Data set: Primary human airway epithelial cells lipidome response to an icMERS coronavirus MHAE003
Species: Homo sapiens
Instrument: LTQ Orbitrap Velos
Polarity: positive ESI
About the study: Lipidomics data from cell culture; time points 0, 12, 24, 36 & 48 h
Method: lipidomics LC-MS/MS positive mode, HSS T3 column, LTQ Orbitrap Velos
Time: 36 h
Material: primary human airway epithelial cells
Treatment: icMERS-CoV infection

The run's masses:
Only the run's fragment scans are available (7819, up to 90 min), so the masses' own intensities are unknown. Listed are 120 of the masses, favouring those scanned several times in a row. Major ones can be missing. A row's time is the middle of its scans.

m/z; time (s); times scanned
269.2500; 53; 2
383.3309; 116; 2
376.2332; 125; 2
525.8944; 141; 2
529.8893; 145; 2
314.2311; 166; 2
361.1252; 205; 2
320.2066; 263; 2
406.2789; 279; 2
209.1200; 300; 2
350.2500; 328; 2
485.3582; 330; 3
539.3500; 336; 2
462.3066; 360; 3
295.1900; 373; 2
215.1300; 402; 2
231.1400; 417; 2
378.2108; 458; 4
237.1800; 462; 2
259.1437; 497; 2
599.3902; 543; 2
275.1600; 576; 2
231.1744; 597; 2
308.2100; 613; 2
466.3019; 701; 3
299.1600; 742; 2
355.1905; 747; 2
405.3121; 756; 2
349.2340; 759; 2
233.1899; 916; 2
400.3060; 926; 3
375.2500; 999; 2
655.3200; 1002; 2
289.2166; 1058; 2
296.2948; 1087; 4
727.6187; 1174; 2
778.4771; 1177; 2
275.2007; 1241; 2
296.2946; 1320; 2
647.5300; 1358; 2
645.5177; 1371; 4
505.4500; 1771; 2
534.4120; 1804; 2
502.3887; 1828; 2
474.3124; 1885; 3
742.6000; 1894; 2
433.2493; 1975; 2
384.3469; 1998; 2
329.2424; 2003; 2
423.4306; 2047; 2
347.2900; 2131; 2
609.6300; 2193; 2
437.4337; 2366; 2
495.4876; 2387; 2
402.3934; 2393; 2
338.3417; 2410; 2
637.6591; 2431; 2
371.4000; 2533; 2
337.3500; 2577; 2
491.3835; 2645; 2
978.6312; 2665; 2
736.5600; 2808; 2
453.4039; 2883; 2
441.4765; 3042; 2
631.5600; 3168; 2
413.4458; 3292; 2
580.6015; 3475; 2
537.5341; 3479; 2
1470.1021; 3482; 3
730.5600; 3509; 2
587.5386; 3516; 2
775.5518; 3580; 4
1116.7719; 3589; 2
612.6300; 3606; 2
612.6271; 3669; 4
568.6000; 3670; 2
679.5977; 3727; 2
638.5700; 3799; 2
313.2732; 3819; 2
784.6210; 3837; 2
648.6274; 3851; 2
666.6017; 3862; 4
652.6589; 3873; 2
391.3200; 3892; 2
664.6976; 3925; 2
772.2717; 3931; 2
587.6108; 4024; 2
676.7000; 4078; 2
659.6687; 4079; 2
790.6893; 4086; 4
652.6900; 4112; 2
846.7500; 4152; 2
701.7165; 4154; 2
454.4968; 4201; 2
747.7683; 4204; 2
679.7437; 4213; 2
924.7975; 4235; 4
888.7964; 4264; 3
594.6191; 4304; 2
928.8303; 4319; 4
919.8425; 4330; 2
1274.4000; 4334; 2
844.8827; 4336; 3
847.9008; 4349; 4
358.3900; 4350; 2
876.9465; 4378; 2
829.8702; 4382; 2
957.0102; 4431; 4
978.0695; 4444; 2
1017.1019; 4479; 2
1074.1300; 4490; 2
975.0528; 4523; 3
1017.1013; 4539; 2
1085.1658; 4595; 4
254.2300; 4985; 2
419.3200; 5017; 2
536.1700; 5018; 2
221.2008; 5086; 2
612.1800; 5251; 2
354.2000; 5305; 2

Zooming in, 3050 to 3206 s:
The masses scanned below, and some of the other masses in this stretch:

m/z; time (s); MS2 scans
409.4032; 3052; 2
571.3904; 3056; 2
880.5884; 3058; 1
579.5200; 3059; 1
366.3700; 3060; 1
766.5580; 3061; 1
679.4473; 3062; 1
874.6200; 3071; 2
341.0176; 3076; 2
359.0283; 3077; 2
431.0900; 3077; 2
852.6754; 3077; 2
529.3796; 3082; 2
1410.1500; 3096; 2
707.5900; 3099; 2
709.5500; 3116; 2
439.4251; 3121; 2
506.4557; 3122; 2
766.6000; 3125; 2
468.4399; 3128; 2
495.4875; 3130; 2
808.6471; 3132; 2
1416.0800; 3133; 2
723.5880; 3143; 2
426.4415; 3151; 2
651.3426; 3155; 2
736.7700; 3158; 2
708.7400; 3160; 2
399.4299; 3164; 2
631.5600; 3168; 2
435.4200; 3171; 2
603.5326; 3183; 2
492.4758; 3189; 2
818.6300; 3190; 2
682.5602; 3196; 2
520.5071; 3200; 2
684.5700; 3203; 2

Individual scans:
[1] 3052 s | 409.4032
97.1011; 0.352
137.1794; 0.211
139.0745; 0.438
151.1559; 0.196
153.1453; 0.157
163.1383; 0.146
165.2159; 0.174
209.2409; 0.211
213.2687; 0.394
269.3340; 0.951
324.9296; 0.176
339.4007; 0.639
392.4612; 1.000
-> The ion is C27H53O2+. A better scan would help confirm this. Much of the strong signal is not assigned to this ion.

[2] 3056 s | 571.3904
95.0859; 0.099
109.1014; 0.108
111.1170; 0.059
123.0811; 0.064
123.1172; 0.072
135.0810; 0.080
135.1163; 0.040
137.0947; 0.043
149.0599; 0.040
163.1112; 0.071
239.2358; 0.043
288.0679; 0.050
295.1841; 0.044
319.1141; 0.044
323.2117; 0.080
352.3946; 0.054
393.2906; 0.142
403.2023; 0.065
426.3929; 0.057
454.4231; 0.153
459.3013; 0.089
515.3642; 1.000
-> Fragments with one fitting formula: 135.0810 C9H11O+, 123.1172 C9H15+, 123.0811 C8H11O+, 111.1170 C8H15+, 109.1014 C8H13+, 95.0859 C7H11+.

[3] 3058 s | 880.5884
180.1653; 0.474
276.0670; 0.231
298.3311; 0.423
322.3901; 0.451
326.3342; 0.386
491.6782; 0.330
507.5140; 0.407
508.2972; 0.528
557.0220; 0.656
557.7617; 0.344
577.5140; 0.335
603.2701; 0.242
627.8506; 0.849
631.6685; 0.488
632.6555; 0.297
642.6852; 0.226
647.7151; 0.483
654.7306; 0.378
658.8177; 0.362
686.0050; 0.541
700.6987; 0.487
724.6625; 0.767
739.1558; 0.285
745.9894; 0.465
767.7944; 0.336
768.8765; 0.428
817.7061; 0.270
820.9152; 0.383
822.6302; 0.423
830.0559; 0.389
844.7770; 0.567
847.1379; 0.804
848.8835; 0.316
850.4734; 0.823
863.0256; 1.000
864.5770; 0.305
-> Best ion formula, uncertain: C45H87NO13P+. Much of the strong signal is not assigned to this ion.

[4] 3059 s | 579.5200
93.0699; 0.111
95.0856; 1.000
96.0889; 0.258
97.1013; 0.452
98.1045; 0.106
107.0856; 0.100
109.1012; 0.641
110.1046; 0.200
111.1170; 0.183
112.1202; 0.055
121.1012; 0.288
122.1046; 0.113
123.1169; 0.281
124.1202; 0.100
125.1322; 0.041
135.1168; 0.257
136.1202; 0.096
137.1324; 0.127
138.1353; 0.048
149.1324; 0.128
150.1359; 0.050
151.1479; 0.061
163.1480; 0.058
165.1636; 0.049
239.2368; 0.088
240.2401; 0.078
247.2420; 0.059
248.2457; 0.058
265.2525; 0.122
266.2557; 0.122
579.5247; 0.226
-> Fragments with one fitting formula: 163.1480 C12H19+, 151.1479 C11H19+, 149.1324 C11H17+, 137.1324 C10H17+, 135.1168 C10H15+, 123.1169 C9H15+, 121.1012 C9H13+, 111.1170 C8H15+, 109.1012 C8H13+, 107.0856 C8H11+, 97.1013 C7H13+, 95.0856 C7H11+, 93.0699 C7H9+.

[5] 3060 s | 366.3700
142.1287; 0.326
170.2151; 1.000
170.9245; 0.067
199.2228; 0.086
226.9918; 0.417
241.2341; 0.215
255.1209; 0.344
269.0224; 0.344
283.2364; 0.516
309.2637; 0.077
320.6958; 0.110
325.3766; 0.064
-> Best ion formula, uncertain: C24H48NO+. A better scan would help confirm this. Much of the strong signal is not assigned to this ion.

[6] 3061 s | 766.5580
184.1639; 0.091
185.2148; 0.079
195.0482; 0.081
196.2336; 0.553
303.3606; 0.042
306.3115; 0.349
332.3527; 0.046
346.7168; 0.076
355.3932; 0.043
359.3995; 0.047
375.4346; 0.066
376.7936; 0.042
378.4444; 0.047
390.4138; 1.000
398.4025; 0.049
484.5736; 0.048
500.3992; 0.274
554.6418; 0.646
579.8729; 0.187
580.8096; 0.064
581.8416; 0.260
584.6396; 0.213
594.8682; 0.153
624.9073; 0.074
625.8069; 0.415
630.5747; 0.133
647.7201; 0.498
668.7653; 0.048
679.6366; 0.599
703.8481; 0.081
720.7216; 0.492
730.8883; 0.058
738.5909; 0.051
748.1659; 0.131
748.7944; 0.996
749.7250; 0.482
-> Best ion formula, uncertain: C40H81NO10P+. Much of the strong signal is not assigned to this ion.

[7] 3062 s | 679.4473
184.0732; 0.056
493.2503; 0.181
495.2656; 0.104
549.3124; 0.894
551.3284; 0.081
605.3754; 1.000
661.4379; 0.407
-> Mass differences fit H2O to 661.4379. Tentative formulas, best first: C42H64O5P+ 0.25.

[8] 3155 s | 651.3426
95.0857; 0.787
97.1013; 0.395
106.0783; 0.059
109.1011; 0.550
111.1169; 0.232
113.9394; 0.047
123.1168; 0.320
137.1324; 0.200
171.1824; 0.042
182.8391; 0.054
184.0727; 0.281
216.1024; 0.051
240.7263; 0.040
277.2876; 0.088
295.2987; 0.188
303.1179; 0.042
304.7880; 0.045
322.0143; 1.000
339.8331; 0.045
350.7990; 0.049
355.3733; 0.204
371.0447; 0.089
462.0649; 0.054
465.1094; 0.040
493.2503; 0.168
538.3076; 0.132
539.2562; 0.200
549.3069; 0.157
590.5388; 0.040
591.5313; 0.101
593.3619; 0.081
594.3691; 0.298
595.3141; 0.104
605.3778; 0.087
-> Fragments with one fitting formula: 137.1324 C10H17+, 123.1168 C9H15+, 111.1169 C8H15+, 109.1011 C8H13+, 97.1013 C7H13+, 95.0857 C7H11+.

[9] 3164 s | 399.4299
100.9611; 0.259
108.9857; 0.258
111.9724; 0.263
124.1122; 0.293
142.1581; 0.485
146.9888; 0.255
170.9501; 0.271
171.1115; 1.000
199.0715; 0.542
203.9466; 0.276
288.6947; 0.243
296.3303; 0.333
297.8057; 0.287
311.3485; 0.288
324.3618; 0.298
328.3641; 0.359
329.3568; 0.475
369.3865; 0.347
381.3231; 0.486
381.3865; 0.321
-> Fragments with one fitting formula: 142.1581 C9H20N+, 124.1122 C8H14N+.

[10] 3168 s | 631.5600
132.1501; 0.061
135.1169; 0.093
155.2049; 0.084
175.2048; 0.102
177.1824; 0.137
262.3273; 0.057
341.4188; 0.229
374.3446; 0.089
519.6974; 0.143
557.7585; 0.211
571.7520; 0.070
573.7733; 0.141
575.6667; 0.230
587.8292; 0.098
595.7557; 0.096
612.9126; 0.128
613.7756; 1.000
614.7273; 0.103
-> Fragments with one fitting formula: 135.1169 C10H15+, 132.1501 C6H18N3+.

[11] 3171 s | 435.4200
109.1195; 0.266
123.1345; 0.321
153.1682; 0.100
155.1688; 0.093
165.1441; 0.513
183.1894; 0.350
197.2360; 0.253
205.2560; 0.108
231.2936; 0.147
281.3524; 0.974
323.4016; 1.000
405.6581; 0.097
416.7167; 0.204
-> The ion is C29H55O2+. A better scan would help confirm this. Much of the strong signal is not assigned to this ion.

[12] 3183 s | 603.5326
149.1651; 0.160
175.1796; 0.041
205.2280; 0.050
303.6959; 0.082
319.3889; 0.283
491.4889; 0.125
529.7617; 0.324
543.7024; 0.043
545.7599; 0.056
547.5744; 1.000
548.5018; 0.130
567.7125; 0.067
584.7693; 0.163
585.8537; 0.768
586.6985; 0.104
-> Best ion formula, uncertain: C39H71O4+.

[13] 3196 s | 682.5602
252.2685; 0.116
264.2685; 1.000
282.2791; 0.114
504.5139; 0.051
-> A weak lead: HexCer 34:1;O2, C40H77NO8, [M+H-H2O]+. Confidence 0.60.
Annotated peaks:
  504.5139 = C34H66NO+
  282.2791 = C18H36NO+
  264.2685 = C18H34N+
  252.2685 = C17H34N+

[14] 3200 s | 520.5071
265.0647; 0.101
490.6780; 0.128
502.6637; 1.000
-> Best ion formula, uncertain: C34H66NO2+. Much of the strong signal is not assigned to this ion.

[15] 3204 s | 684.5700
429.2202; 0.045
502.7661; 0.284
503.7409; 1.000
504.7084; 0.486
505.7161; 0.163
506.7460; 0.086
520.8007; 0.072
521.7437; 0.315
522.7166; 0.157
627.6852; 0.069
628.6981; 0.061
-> Best ion formula, uncertain: C40H76NO7+. What was isolated is the M+2 isotope of that ion.

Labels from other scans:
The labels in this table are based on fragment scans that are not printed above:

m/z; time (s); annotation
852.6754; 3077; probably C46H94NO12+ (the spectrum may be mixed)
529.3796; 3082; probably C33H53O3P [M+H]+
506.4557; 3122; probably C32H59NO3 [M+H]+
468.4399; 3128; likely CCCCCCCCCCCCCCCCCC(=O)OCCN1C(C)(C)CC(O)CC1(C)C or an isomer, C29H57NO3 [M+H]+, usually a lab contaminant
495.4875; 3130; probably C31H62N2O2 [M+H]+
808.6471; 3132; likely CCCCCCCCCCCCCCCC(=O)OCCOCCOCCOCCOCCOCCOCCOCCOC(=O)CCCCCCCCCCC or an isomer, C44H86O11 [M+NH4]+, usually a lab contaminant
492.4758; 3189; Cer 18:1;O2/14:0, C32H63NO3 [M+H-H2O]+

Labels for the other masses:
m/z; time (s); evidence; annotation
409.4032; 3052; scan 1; probably C27H53O2+ (the spectrum may be mixed)
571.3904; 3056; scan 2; unassigned
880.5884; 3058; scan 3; tentatively C45H87NO13P+ (the spectrum may be mixed)
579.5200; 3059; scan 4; unassigned
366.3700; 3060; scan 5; tentatively C24H48NO+ (the spectrum may be mixed)
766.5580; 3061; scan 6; tentatively C40H81NO10P+ (the spectrum may be mixed)
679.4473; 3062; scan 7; unassigned
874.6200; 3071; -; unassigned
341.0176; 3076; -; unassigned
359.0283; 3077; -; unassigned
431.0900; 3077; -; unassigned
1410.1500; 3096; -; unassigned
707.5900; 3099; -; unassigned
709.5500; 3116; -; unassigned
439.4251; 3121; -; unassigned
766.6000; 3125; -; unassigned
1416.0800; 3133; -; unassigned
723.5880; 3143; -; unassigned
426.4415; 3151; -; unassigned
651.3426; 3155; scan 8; unassigned
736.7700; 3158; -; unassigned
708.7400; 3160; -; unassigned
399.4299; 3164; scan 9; unassigned
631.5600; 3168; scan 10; unassigned
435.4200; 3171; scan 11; probably C29H55O2+ (the spectrum may be mixed)
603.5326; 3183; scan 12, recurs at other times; tentatively C39H71O4+ (perhaps background, or a peak's tail)
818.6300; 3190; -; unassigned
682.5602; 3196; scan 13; tentatively HexCer 34:1;O2, C40H77NO8 [M+H-H2O]+
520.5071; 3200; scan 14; tentatively C34H66NO2+ (the spectrum may be mixed)
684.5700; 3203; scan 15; perhaps an isotope peak of C40H76NO7+